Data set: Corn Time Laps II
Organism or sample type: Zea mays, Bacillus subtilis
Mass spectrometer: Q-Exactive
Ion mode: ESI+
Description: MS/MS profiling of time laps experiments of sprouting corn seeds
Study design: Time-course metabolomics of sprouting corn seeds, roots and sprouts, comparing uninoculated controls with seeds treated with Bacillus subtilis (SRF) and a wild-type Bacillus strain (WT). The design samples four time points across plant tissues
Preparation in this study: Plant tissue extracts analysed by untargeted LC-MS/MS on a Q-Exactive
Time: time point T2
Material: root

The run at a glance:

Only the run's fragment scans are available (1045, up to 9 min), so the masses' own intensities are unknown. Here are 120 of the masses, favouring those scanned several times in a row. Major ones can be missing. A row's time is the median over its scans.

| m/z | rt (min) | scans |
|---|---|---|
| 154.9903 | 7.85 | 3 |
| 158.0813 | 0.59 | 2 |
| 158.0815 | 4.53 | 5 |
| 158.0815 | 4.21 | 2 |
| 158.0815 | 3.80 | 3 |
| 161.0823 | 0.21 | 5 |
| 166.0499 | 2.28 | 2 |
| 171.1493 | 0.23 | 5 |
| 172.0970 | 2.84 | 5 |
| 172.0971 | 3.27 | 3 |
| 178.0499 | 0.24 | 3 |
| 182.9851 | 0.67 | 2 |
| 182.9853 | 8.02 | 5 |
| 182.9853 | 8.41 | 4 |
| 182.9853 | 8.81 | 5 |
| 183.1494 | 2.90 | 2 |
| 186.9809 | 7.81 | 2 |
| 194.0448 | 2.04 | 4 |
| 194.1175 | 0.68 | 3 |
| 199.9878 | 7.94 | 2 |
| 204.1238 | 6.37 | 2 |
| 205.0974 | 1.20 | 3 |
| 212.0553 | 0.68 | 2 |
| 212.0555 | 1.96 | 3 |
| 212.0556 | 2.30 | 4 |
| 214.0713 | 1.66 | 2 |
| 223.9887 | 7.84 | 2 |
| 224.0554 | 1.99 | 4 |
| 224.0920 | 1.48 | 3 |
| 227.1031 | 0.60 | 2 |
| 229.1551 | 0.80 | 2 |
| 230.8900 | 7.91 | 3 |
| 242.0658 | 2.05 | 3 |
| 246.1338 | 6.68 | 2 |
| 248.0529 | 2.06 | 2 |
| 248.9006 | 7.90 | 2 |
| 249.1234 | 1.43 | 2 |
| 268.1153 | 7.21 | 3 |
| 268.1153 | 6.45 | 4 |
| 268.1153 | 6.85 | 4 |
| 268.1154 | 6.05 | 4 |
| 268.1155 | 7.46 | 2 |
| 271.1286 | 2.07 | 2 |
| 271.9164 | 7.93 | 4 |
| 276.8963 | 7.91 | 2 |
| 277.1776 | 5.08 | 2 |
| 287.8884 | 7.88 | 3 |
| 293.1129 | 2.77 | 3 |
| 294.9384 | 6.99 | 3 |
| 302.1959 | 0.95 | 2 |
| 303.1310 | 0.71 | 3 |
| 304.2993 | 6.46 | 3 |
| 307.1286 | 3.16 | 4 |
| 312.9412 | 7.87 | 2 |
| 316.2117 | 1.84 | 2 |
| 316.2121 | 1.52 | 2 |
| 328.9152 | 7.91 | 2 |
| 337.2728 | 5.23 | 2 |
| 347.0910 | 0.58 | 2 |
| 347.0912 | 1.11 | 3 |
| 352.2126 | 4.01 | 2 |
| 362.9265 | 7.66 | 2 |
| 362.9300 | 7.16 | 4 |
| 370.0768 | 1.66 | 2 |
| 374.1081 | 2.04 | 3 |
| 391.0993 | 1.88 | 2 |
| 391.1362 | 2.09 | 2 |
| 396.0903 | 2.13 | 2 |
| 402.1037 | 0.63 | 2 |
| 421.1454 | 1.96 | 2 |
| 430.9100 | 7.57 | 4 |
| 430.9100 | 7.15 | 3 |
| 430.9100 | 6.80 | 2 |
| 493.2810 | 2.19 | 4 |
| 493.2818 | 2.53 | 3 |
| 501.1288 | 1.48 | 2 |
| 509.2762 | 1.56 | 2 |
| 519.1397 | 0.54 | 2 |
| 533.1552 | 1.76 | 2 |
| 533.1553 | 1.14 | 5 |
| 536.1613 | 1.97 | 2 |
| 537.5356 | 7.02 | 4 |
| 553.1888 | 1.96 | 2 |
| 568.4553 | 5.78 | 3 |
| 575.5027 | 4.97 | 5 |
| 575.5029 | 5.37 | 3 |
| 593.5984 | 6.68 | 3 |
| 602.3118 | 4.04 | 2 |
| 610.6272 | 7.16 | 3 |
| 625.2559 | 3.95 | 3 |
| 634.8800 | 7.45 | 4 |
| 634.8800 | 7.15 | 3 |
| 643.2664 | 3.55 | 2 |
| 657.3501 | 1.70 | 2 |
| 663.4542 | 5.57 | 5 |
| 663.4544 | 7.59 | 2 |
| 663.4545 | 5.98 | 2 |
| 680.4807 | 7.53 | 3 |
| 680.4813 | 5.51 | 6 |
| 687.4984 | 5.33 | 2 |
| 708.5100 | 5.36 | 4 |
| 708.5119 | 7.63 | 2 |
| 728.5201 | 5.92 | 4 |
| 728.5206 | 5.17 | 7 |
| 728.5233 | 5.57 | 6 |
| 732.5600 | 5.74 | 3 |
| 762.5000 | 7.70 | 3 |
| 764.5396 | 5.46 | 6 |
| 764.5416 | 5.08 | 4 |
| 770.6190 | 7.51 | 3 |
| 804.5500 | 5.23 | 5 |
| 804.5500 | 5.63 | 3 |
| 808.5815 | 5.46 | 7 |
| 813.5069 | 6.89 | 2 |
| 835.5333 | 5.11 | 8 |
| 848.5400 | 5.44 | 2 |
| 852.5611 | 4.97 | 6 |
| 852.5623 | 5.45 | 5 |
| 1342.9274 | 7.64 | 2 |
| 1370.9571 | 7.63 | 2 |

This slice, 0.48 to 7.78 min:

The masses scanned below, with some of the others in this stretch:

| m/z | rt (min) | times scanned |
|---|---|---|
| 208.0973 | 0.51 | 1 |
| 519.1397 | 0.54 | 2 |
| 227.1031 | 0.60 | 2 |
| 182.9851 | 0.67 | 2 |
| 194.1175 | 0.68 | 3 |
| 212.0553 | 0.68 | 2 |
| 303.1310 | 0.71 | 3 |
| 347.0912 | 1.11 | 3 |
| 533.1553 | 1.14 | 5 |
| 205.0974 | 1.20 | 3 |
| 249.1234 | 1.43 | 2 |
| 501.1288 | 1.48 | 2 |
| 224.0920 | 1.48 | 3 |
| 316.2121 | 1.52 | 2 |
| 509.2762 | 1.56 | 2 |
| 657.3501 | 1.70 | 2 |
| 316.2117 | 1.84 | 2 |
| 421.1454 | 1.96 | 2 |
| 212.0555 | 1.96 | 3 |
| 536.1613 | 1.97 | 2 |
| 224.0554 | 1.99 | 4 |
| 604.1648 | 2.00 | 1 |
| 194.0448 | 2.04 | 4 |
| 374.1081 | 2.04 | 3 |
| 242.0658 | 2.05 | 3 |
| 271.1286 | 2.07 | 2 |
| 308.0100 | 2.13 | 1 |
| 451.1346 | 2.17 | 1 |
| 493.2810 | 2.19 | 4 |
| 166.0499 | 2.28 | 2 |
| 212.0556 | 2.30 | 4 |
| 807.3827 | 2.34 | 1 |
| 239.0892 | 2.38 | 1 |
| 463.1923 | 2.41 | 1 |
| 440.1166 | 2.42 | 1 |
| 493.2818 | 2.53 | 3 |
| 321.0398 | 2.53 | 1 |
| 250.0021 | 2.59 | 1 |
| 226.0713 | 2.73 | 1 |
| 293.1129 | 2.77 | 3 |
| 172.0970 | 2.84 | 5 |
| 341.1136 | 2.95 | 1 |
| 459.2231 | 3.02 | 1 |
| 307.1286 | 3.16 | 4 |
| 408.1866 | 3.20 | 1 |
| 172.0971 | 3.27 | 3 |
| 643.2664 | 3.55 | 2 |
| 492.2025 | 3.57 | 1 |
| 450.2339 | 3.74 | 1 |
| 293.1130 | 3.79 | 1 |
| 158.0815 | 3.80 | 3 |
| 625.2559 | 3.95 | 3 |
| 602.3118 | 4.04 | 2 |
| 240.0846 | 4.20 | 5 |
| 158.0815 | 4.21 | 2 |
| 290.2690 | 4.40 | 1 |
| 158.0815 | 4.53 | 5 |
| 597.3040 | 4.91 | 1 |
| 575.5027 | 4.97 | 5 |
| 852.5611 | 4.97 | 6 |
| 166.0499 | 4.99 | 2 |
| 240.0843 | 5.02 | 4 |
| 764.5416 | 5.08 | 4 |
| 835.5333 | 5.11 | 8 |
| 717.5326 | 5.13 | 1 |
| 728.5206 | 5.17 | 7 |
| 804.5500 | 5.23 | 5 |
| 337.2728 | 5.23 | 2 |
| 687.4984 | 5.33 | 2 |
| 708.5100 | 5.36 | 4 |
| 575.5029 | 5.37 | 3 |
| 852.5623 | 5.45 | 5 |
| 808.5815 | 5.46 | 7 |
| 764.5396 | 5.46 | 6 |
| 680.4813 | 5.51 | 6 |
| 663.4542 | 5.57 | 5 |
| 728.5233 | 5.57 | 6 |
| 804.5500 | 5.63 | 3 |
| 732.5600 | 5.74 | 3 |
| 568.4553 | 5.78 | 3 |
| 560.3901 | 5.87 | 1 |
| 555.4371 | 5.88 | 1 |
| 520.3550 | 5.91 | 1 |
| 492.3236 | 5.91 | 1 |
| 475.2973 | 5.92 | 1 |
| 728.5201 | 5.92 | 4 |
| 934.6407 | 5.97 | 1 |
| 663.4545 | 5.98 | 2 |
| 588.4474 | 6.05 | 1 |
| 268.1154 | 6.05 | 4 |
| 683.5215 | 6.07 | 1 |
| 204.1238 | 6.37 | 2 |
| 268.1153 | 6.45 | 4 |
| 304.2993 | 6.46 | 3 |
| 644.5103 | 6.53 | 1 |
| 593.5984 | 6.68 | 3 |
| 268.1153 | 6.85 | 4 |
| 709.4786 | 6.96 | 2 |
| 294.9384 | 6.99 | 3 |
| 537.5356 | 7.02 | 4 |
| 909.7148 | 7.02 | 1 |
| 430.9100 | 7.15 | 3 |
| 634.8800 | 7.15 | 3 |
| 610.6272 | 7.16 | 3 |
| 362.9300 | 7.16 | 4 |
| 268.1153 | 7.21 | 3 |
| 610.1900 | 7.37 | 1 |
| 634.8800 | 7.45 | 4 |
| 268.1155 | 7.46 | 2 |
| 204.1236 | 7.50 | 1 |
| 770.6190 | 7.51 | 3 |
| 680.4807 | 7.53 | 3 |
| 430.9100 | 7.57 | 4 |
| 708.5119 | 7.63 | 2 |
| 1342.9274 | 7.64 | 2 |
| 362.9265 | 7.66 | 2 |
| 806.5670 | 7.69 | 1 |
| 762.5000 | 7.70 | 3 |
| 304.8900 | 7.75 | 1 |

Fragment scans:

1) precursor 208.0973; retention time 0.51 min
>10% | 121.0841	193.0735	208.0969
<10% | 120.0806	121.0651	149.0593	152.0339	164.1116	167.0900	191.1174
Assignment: C11H14NO3+; most likely C11H13NO3 as [M+H]+. No structure assigned. Estimated probability 0.70.
Annotated peaks: 120.0806: C8H10N+; 121.0651: C8H9O+; 149.0593: C9H9O2+; 152.0339: C7H6NO3+; 193.0735: C10H11NO3+•; 208.0969: C11H14NO3+ (precursor)

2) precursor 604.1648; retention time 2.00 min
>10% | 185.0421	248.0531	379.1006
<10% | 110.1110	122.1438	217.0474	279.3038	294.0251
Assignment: C26H31NNaO14+; most likely C26H31NO14 as [M+Na]+. No structure assigned. Estimated probability 0.72.
Annotated peaks: 185.0421: C6H10NaO5+; 217.0474: C10H10NaO4+; 248.0531: C10H11NNaO5+; 379.1006: C16H20NaO9+

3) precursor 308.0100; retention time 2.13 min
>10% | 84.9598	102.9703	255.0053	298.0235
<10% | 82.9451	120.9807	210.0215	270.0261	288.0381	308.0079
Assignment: Reads as inorganic or metal-containing ion. Estimated probability 0.80.

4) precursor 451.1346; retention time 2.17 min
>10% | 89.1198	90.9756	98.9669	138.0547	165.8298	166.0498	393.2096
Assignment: Tentatively HDMBOA, COc1ccc2c(c1)OC(O)C(=O)N2OC (C10H11NO5, [2M+H]+). Another ion of the same compound would help confirm this. Estimated probability 0.56.
Annotated peaks: 138.0547: C7H8NO2+; 166.0498: C8H8NO3+

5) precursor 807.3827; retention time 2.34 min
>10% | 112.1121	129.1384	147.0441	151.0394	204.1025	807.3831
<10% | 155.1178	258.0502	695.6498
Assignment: Ion formula probably C42H55N4O12+. Estimated probability 0.53.
Annotated peaks: 112.1121: C7H14N+; 129.1384: C7H17N2+; 147.0441: C9H7O2+; 151.0394: C8H7O3+; 155.1178: C8H15N2O+; 204.1025: C12H14NO2+; 258.0502: C12H8N3O4+; 807.3831: C42H55N4O12+ (precursor)

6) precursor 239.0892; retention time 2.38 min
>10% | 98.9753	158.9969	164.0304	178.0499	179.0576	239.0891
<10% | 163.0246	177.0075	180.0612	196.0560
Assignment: Ion formula C10H16NaO5+; adduct and structure open. Another ion of the same compound would help confirm this. Much of the strong signal is not assigned to this ion.

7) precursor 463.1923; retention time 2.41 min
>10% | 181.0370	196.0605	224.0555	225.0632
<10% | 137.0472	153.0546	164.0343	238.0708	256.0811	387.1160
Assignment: C19H31N2O11+; most likely C19H27NO11 as [M+NH4]+. No structure assigned. Estimated probability 0.75.
Annotated peaks: 153.0546: C8H9O3+; 181.0370: C8H7NO4+•; 196.0605: C9H10NO4+; 224.0555: C10H10NO5+; 225.0632: C10H11NO5+•; 256.0811: C11H14NO6+

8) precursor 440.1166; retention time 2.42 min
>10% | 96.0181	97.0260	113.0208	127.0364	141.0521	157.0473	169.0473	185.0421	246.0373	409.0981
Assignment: C17H23NNaO11+; most likely C17H23NO11 as [M+Na]+. No structure assigned. Estimated probability 0.78.
Possible structures for C17H23NO11 [M+Na]+ (probability): HDM2BOA-glucoside, COc1ccc2c(c1OC)OC(OC1OC(CO)C(O)C(O)C1O)C(=O)N2OC 0.44; other 0.56
Annotated peaks: 97.0260: C3H6NaO2+; 113.0208: C3H6NaO3+; 127.0364: C4H8NaO3+; 141.0521: C5H10NaO3+; 157.0473: C5H10NaO4+; 169.0473: C6H10NaO4+; 185.0421: C6H10NaO5+; 246.0373: C10H9NNaO5+; 409.0981: C16H20NNaO10+•

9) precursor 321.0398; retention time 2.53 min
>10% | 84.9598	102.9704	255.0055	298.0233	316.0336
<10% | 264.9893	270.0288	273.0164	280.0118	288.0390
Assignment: Reads as calcium adduct ion (CaC12H13N2O6+). Estimated probability 0.56.

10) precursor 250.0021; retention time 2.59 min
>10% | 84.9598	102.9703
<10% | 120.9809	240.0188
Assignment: Reads as inorganic or metal-containing ion. Estimated probability 0.80.

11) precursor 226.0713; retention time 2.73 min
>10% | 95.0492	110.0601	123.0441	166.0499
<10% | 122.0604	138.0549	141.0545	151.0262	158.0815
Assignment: Tentatively HDMBOA, COc1ccc2c(c1)OC(O)C(=O)N2OC (C10H11NO5, [M+H]+). Estimated probability 0.66.
Possible structures for C10H11NO5 [M+H]+ (probability): HDMBOA, COc1ccc2c(c1)OC(O)C(=O)N2OC 0.66; 4-hydroxy-2,7-dimethoxy-1,4-benzoxazin-3-one, COc1ccc2c(c1)OC(OC)C(=O)N2O 0.04; COC(=O)C(=O)Nc1cc(OC)ccc1O (in silico) 0.03; other 0.27
Annotated peaks: 95.0492: C6H7O+; 110.0601: C6H8NO+; 122.0604: C7H8NO+; 123.0441: C7H7O2+; 138.0549: C7H8NO2+; 166.0499: C8H8NO3+

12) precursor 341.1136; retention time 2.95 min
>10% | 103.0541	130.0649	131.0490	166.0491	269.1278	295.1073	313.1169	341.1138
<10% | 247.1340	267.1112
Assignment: Ion formula probably C18H17N2O5+. Estimated probability 0.56.
Annotated peaks: 103.0541: C8H7+; 130.0649: C9H8N+; 131.0490: C9H7O+; 166.0491: C8H8NO3+; 269.1278: C16H17N2O2+; 295.1073: C17H15N2O3+; 341.1138: C18H17N2O5+ (precursor)

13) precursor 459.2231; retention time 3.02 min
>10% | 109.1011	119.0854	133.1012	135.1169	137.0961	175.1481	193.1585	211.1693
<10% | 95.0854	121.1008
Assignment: [M+H]+ of C22H34O10; a weak lead is CC1=CC(=O)CC(C)(C)C1CCC(C)OC1OC(COC(=O)CC(=O)O)C(O)C(O)C1O or something close to it. Estimated probability 0.69.
Annotated peaks: 95.0854: C7H11+; 109.1011: C8H13+; 119.0854: C9H11+; 121.1008: C9H13+; 133.1012: C10H13+; 135.1169: C10H15+; 137.0961: C9H13O+; 175.1481: C13H19+; 193.1585: C13H21O+; 211.1693: C13H23O2+

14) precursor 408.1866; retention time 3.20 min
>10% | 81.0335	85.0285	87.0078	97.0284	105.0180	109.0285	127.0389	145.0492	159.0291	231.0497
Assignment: C17H30NO10+; most likely C17H26O10 as [M+NH4]+. No structure assigned. Estimated probability 0.86.
Annotated peaks: 81.0335: C5H5O+; 85.0285: C4H5O2+; 87.0078: C3H3O3+; 97.0284: C5H5O2+; 105.0180: C3H5O4+; 109.0285: C6H5O2+; 127.0389: C6H7O3+; 145.0492: C6H9O4+; 159.0291: C6H7O5+; 231.0497: C9H11O7+

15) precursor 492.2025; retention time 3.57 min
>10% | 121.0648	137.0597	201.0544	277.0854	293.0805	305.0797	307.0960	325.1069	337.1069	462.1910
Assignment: Tentatively COc1cc(C2Oc3c(OC)cc(C=CC(=O)NCCc4ccc(O)cc4)cc3C2CO)ccc1O (C28H29NO7, [M+H]+). Estimated probability 0.55. Class: 2-arylbenzofuran flavonoids.
Possible structures for C28H29NO7 [M+H]+ (probability): COc1cc(C2Oc3c(OC)cc(C=CC(=O)NCCc4ccc(O)cc4)cc3C2CO)ccc1O 0.55; other 0.45
Annotated peaks: 121.0648: C8H9O+; 137.0597: C8H9O2+; 201.0544: C12H9O3+; 277.0854: C18H13O3+; 293.0805: C18H13O4+; 307.0960: C19H15O4+; 325.1069: C19H17O5+; 337.1069: C20H17O5+; 462.1910: C27H28NO6+

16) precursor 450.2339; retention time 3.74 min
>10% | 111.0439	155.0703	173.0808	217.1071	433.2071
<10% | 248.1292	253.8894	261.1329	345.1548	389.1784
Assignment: [M+NH4]+ of C20H32O10, probably 1,4,7,14,17,20-hexaoxacyclohexacosane-8,13,21,26-tetrone, O=C1CCCCC(=O)OCCOCCOC(=O)CCCCC(=O)OCCOCCO1. Estimated probability 0.72.
Possible structures for C20H32O10 [M+NH4]+ (probability): 1,4,7,14,17,20-hexaoxacyclohexacosane-8,13,21,26-tetrone, O=C1CCCCC(=O)OCCOCCOC(=O)CCCCC(=O)OCCOCCO1 0.72; other 0.28
Annotated peaks: 111.0439: C6H7O2+; 155.0703: C8H11O3+; 173.0808: C8H13O4+; 217.1071: C10H17O5+; 433.2071: C20H33O10+

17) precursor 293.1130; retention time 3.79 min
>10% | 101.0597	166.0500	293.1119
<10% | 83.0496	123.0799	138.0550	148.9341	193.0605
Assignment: Formula candidates: C14H17N2O5+, score 0.89. If right, neutral C14H16N2O5, [M+H]+. Under C14H17N2O5+: assigned ions: 193.0605 C9H9N2O3+, 166.0500 C8H8NO3+, 138.0550 C7H8NO2+, 123.0799 C8H11O+, 101.0597 C5H9O2+, 83.0496 C5H7O+.

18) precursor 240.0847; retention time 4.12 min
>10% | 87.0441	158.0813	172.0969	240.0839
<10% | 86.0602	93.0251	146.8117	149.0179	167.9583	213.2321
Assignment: C9H15NNaO5+; most likely C9H15NO5 as [M+Na]+. No structure assigned. Another ion of the same compound would help confirm this. Estimated probability 0.88.
Annotated peaks: 87.0441: C4H7O2+; 158.0813: C7H12NO3+; 172.0969: C8H14NO3+; 240.0839: C9H15NNaO5+ (precursor)

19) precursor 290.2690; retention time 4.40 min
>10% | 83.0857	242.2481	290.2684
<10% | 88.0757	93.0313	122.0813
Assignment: Ion formula probably C16H36NO3+. Estimated probability 0.82.
Annotated peaks: 83.0857: C6H11+; 88.0757: C4H10NO+; 122.0813: C4H12NO3+; 242.2481: C15H32NO+; 290.2684: C16H36NO3+ (precursor)

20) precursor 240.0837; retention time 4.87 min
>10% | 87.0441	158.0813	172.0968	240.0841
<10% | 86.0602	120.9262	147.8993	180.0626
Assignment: C9H15NNaO5+; most likely C9H15NO5 as [M+Na]+. No structure assigned. Another ion of the same compound would help confirm this. Estimated probability 0.83.
Annotated peaks: 86.0602: C4H8NO+; 87.0441: C4H7O2+; 158.0813: C7H12NO3+; 172.0968: C8H14NO3+; 240.0841: C9H15NNaO5+ (precursor)

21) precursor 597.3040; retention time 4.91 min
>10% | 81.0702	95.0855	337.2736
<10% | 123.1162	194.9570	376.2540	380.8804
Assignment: Tentatively the lipid LPI 18:2 (C27H49O12P, [M+H]+). Estimated probability 0.63.
Annotated peaks: 81.0702: C6H9+; 95.0855: C7H11+; 123.1162: C9H15+; 337.2736: C21H37O3+

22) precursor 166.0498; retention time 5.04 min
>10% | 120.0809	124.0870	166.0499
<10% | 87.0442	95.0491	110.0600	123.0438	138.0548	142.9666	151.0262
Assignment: C8H8NO3+; most likely C8H7NO3 as [M+H]+. No structure assigned.

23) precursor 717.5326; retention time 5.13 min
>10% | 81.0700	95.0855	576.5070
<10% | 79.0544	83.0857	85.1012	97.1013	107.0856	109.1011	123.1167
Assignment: By mass alone: 123.1167 C9H15+, 109.1011 C8H13+, 95.0855 C7H11+, 85.1012 C6H13+, 83.0857 C6H11+, 81.0700 C6H9+.

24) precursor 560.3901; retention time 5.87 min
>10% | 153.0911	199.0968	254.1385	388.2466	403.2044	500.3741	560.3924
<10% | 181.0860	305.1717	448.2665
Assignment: No annotation.

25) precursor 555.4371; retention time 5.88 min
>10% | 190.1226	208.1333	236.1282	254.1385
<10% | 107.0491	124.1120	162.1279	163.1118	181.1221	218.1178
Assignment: Ion formula probably C31H59N2O6+. Estimated probability 0.57.
Annotated peaks: 162.1279: C11H16N+; 163.1118: C11H15O+; 190.1226: C12H16NO+; 208.1333: C12H18NO2+; 218.1178: C13H16NO2+; 236.1282: C13H18NO3+; 254.1385: C13H20NO4+

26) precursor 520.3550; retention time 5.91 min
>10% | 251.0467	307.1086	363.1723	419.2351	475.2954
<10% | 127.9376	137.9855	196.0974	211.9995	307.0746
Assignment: Tentatively bis(2,4-ditert-butylphenyl) ethyl phosphate, CCOP(=O)(Oc1ccc(C(C)(C)C)cc1C(C)(C)C)Oc1ccc(C(C)(C)C)cc1C(C)(C)C (C30H47O4P, [M+NH4]+). Estimated probability 0.65.
Possible structures for C30H47O4P [M+NH4]+ (probability): bis(2,4-ditert-butylphenyl) ethyl phosphate, CCOP(=O)(Oc1ccc(C(C)(C)C)cc1C(C)(C)C)Oc1ccc(C(C)(C)C)cc1C(C)(C)C 0.65; other 0.35
Annotated peaks: 251.0467: C12H12O4P+; 307.1086: C16H20O4P+; 363.1723: C20H28O4P+; 419.2351: C24H36O4P+; 475.2954: C28H44O4P+

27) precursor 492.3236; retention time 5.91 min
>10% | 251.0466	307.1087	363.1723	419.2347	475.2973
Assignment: Tentatively bis(2,4-ditert-butylphenyl) hydrogen phosphate, CC(C)(C)c1ccc(OP(=O)(O)Oc2ccc(C(C)(C)C)cc2C(C)(C)C)c(C(C)(C)C)c1 (C28H43O4P, [M+NH4]+). Estimated probability 0.64.
Possible structures for C28H43O4P [M+NH4]+ (probability): bis(2,4-ditert-butylphenyl) hydrogen phosphate, CC(C)(C)c1ccc(OP(=O)(O)Oc2ccc(C(C)(C)C)cc2C(C)(C)C)c(C(C)(C)C)c1 0.64; bis(2,6-ditert-butylphenyl) hydrogen phosphate, CC(C)(C)c1cccc(C(C)(C)C)c1OP(=O)(O)Oc1c(C(C)(C)C)cccc1C(C)(C)C 0.04; bis(3,5-ditert-butylphenyl) hydrogen phosphate, CC(C)(C)c1cc(OP(=O)(O)Oc2cc(C(C)(C)C)cc(C(C)(C)C)c2)cc(C(C)(C)C)c1 0.03; other 0.29
Annotated peaks: 251.0466: C12H12O4P+; 307.1087: C16H20O4P+; 363.1723: C20H28O4P+; 419.2347: C24H36O4P+; 475.2973: C28H44O4P+

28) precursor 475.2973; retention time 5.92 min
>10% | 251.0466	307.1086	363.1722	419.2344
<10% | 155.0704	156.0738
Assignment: Comes out with scan 27, and together they fit one molecule, C28H43O4P, as [M+NH4]+ there and [M+H]+ here. Tentatively bis(2,4-ditert-butylphenyl) hydrogen phosphate, CC(C)(C)c1ccc(OP(=O)(O)Oc2ccc(C(C)(C)C)cc2C(C)(C)C)c(C(C)(C)C)c1 (C28H43O4P, [M+H]+). Estimated probability 0.59.
Possible structures for C28H43O4P [M+H]+ (probability): bis(2,4-ditert-butylphenyl) hydrogen phosphate, CC(C)(C)c1ccc(OP(=O)(O)Oc2ccc(C(C)(C)C)cc2C(C)(C)C)c(C(C)(C)C)c1 0.59; other 0.41
Annotated peaks: 251.0466: C12H12O4P+; 307.1086: C16H20O4P+; 363.1722: C20H28O4P+; 419.2344: C24H36O4P+

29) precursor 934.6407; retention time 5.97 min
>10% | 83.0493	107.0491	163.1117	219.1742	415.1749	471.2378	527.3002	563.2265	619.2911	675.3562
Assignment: [M+NH4]+ of C56H84O10, probably CC(C)(C)c1cc(CCC(=O)OCC(CO)(COC(=O)CCc2cc(C(C)(C)C)c(O)c(C(C)(C)C)c2)COC(=O)CCc2cc(C(C)(C)C)c(O)c(C(C)(C)C)c2)cc(C(C)(C)C)c1O. Estimated probability 0.74.
Possible structures for C56H84O10 [M+NH4]+ (probability): CC(C)(C)c1cc(CCC(=O)OCC(CO)(COC(=O)CCc2cc(C(C)(C)C)c(O)c(C(C)(C)C)c2)COC(=O)CCc2cc(C(C)(C)C)c(O)c(C(C)(C)C)c2)cc(C(C)(C)C)c1O 0.74; other 0.26
Annotated peaks: 83.0493: C5H7O+; 107.0491: C7H7O+ hydroxybenzyl; 163.1117: C11H15O+; 219.1742: C15H23O+; 415.1749: C23H27O7+; 471.2378: C27H35O7+; 527.3002: C31H43O7+

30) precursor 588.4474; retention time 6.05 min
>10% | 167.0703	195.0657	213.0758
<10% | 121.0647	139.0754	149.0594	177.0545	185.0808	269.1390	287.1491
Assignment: C32H62NO8+; most likely C32H58O8 as [M+NH4]+. No structure assigned. Estimated probability 0.88. Class: Carboxylic acids and derivatives.
Possible structures for C32H58O8 [M+NH4]+ (probability): tris(2-ethylhexyl) 2-acetyloxypropane-1,2,3-tricarboxylate, CCCCC(CC)COC(=O)CC(CC(=O)OCC(CC)CCCC)(OC(C)=O)C(=O)OCC(CC)CCCC 0.27; other 0.73
Annotated peaks: 139.0754: C8H11O2+; 149.0594: C9H9O2+; 167.0703: C9H11O3+; 177.0545: C10H9O3+; 185.0808: C9H13O4+; 195.0657: C10H11O4+; 213.0758: C10H13O5+; 269.1390: C14H21O5+; 287.1491: C14H23O6+

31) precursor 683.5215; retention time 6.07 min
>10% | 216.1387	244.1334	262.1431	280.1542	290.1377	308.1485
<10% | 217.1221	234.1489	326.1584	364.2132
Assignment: Ion formula probably C38H71N2O8+. Estimated probability 0.58.
Annotated peaks: 216.1387: C14H18NO+; 234.1489: C14H20NO2+; 244.1334: C15H18NO2+; 262.1431: C15H20NO3+; 280.1542: C15H22NO4+; 290.1377: C16H20NO4+; 308.1485: C16H22NO5+; 364.2132: C20H30NO5+

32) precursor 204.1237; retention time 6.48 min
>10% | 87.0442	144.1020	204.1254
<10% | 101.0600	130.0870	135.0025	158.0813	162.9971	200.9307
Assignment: Ion formula probably C9H18NO4+. Estimated probability 0.74.
Annotated peaks: 87.0442: C4H7O2+; 101.0600: C5H9O2+; 130.0870: C6H12NO2+; 144.1020: C7H14NO2+; 158.0813: C7H12NO3+; 204.1254: C9H18NO4+ (precursor)

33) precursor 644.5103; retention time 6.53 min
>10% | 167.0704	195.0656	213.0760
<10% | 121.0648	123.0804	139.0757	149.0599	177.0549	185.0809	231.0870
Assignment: C36H70NO8+; most likely C36H66O8 as [M+NH4]+. No structure assigned. Estimated probability 0.78.
Annotated peaks: 139.0757: C8H11O2+; 149.0599: C9H9O2+; 167.0704: C9H11O3+; 185.0809: C9H13O4+; 195.0656: C10H11O4+; 213.0760: C10H13O5+; 231.0870: C10H15O6+

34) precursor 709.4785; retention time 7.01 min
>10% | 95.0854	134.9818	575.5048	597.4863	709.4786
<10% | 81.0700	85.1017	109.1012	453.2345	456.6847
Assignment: C38H71NaO8P+; most likely C38H71O8P as [M+Na]+. No structure assigned. Estimated probability 0.99.
Annotated peaks: 81.0700: C6H9+; 95.0854: C7H11+; 109.1012: C8H13+; 134.9818: CH5NaO4P+; 575.5048: C37H67O4+; 709.4786: C38H71NaO8P+ (precursor)

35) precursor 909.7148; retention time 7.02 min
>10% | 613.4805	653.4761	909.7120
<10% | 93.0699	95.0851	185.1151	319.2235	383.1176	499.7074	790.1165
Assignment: By mass alone: 95.0851 C7H11+, 93.0699 C7H9+.

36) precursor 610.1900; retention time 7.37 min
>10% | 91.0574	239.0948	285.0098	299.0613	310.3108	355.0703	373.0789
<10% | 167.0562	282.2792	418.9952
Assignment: Reads as siloxane background ion. Estimated probability 0.95.

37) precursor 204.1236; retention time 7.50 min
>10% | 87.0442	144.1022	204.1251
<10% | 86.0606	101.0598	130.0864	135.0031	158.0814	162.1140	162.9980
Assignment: Ion formula probably C9H18NO4+. Estimated probability 0.74.
Annotated peaks: 87.0442: C4H7O2+; 144.1022: C7H14NO2+; 158.0814: C7H12NO3+; 204.1251: C9H18NO4+ (precursor)

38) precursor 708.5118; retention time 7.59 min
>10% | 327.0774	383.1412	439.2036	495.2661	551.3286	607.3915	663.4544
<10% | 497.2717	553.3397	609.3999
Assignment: Formula candidates: C44H71NO4P+, score 0.22. Losses from the precursor: C2H7N to 663.4544.

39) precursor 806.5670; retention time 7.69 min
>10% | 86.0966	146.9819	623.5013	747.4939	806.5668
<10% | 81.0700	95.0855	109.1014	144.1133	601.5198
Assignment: C44H82NNaO8P+; most likely C44H82NO8P as [M+Na]+. No structure assigned. Estimated probability 0.83. Class: Glycerophospholipids.
Annotated peaks: 81.0700: C6H9+; 86.0966: C5H12N+; 95.0855: C7H11+; 109.1014: C8H13+; 146.9819: C2H5NaO4P+; 601.5198: C39H69O4+; 747.4939: C41H73NaO8P+; 806.5668: C44H82NNaO8P+ (precursor)

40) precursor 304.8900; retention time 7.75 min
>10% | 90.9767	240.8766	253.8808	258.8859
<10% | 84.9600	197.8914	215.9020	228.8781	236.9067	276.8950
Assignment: Reads as inorganic or metal-containing ion. Estimated probability 0.80.

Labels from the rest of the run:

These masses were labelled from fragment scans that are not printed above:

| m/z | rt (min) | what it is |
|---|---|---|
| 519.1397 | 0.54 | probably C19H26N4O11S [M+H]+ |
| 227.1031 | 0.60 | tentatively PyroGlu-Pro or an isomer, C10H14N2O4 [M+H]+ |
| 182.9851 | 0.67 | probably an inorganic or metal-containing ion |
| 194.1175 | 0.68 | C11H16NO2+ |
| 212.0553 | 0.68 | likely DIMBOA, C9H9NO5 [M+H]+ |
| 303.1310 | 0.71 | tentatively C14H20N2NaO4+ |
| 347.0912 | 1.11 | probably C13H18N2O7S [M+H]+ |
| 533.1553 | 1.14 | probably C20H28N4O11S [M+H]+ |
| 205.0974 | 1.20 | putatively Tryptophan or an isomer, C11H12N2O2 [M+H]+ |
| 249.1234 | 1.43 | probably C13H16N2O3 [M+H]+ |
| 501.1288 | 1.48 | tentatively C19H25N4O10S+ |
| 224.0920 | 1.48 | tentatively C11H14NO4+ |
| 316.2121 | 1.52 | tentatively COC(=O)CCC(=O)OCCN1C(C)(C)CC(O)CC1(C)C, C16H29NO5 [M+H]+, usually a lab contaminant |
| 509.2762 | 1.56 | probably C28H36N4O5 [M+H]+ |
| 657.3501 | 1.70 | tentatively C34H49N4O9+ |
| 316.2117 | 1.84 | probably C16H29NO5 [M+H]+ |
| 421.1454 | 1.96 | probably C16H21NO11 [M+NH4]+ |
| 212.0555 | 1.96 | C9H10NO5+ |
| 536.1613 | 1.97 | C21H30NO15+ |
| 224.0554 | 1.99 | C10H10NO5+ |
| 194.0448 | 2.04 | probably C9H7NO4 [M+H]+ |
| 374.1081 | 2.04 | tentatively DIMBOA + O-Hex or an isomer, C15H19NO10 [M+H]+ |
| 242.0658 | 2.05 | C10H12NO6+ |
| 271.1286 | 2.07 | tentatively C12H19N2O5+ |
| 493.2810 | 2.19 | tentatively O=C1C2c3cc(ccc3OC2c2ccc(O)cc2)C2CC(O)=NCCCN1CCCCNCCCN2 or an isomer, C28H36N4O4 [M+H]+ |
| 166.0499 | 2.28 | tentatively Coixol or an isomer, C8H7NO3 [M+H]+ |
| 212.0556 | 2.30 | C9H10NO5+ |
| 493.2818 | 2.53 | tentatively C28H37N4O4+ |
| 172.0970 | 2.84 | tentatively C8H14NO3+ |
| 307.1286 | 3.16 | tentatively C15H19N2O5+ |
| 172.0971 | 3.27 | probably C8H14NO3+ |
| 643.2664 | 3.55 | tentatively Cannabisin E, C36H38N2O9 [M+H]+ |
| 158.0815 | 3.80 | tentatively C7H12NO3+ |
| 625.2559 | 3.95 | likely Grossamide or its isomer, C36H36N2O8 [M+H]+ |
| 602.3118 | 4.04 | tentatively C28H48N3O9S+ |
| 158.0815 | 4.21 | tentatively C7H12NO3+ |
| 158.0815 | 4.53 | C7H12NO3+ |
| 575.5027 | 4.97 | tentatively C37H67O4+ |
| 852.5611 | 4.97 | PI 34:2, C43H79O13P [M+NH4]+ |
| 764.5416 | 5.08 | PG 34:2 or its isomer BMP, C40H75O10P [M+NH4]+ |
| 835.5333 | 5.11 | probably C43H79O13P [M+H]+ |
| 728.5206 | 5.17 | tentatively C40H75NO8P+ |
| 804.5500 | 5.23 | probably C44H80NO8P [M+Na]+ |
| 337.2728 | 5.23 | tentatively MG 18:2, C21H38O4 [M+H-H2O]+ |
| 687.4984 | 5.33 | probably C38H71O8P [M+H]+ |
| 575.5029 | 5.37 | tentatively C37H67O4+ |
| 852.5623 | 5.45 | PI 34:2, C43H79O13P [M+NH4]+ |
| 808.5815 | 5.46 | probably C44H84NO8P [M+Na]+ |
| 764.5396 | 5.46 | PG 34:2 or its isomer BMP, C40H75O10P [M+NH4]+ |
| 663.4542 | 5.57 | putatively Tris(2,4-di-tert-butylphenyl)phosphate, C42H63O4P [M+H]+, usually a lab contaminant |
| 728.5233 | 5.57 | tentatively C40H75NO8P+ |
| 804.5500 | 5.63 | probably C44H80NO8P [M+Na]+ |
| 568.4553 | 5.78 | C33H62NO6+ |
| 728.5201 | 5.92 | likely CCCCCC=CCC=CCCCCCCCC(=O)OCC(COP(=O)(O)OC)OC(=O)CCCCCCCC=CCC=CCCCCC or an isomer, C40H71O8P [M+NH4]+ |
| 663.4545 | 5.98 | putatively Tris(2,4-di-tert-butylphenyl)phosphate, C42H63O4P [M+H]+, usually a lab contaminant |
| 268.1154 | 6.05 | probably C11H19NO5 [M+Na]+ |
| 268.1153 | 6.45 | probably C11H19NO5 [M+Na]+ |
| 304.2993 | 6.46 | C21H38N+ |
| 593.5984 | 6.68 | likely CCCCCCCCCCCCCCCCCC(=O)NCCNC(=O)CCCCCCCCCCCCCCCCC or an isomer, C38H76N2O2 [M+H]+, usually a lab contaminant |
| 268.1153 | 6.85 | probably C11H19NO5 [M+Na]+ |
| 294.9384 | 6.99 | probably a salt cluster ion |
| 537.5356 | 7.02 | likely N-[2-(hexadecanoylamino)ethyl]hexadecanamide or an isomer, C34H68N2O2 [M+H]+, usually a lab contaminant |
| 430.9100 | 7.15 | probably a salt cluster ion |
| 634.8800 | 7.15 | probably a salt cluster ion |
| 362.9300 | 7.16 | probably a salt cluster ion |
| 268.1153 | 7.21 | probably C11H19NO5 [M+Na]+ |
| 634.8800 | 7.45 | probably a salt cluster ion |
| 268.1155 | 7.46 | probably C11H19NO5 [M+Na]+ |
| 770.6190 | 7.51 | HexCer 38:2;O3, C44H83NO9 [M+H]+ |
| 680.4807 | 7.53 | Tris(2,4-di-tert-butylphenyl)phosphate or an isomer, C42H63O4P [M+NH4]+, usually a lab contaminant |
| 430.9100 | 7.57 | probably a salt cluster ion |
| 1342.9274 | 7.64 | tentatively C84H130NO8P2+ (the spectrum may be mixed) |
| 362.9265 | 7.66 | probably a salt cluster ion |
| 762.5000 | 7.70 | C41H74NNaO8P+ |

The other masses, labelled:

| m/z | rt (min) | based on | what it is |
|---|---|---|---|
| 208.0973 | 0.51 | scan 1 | probably C11H13NO3 [M+H]+ |
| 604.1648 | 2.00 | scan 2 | probably C26H31NO14 [M+Na]+ |
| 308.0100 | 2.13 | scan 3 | probably an inorganic or metal-containing ion |
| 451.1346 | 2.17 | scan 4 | tentatively HDMBOA, C10H11NO5 [2M+H]+ |
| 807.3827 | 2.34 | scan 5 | tentatively C42H55N4O12+ |
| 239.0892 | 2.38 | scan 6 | probably C10H16NaO5+ (the spectrum may be mixed) |
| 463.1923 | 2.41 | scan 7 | probably C19H27NO11 [M+NH4]+ |
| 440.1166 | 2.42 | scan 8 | probably C17H23NO11 [M+Na]+ |
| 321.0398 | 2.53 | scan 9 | probably a calcium adduct ion |
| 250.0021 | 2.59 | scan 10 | probably an inorganic or metal-containing ion |
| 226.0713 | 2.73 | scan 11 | tentatively HDMBOA, C10H11NO5 [M+H]+ |
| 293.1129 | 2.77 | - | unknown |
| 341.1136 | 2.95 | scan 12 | tentatively C18H17N2O5+ |
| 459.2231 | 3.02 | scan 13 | tentatively CC1=CC(=O)CC(C)(C)C1CCC(C)OC1OC(COC(=O)CC(=O)O)C(O)C(O)C1O or an isomer, C22H34O10 [M+H]+ |
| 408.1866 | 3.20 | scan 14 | probably C17H26O10 [M+NH4]+ |
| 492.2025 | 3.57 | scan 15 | tentatively COc1cc(C2Oc3c(OC)cc(C=CC(=O)NCCc4ccc(O)cc4)cc3C2CO)ccc1O, C28H29NO7 [M+H]+ |
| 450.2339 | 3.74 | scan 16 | likely 1,4,7,14,17,20-hexaoxacyclohexacosane-8,13,21,26-tetrone, C20H32O10 [M+NH4]+, usually a lab contaminant |
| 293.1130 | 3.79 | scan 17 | unknown |
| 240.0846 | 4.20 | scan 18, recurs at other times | probably C9H15NO5 [M+Na]+ (perhaps background, or a peak's tail) |
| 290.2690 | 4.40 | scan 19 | tentatively C16H36NO3+ |
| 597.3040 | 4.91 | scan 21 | tentatively LPI 18:2, C27H49O12P [M+H]+ |
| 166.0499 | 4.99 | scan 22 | probably C8H7NO3 [M+H]+ |
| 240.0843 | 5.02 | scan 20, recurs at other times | probably C9H15NO5 [M+Na]+ (perhaps background, or a peak's tail) |
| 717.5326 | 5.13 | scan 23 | unknown |
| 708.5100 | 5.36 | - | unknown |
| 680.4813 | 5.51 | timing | probably [M+NH4]+ of the molecule that gives 663.4542 (putatively Tris(2,4-di-tert-butylphenyl)phosphate), usually a lab contaminant |
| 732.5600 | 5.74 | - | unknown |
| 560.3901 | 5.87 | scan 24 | unknown |
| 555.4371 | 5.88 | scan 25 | tentatively C31H59N2O6+ |
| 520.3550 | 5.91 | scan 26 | tentatively bis(2,4-ditert-butylphenyl) ethyl phosphate, C30H47O4P [M+NH4]+, usually a lab contaminant |
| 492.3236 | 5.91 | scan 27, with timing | probably [M+NH4]+ of the molecule that gives 475.2973 (C28H43O4P), usually a lab contaminant |
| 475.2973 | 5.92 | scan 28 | tentatively bis(2,4-ditert-butylphenyl) hydrogen phosphate, C28H43O4P [M+H]+, usually a lab contaminant |
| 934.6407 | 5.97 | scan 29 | likely CC(C)(C)c1cc(CCC(=O)OCC(CO)(COC(=O)CCc2cc(C(C)(C)C)c(O)c(C(C)(C)C)c2)COC(=O)CCc2cc(C(C)(C)C)c(O)c(C(C)(C)C)c2)cc(C(C)(C)C)c1O, C56H84O10 [M+NH4]+, usually a lab contaminant |
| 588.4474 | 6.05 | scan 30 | probably C32H58O8 [M+NH4]+ |
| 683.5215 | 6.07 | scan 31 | tentatively C38H71N2O8+ |
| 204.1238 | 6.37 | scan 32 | tentatively C9H18NO4+ |
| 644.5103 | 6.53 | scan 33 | probably C36H66O8 [M+NH4]+ |
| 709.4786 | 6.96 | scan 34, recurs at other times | probably C38H71O8P [M+Na]+ (perhaps background, or a peak's tail) |
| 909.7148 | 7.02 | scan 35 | unknown |
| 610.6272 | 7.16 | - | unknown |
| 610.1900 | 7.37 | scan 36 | probably a siloxane background ion |
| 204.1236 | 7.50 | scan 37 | tentatively C9H18NO4+ |
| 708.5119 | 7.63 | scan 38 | unknown |
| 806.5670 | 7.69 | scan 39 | probably C44H82NO8P [M+Na]+ |
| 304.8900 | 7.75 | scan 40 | probably an inorganic or metal-containing ion |

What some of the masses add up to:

- At 5.57 min, 2 masses probably come from one molecule, putatively Tris(2,4-di-tert-butylphenyl)phosphate (C42H63O4P), usually a lab contaminant: 663.4542 [M+H]+ and 680.4813 [M+NH4]+.
- At 5.92 min, 2 masses probably come from one molecule, tentatively bis(2,4-ditert-butylphenyl) hydrogen phosphate (C28H43O4P), usually a lab contaminant: 475.2973 [M+H]+ and 492.3236 [M+NH4]+.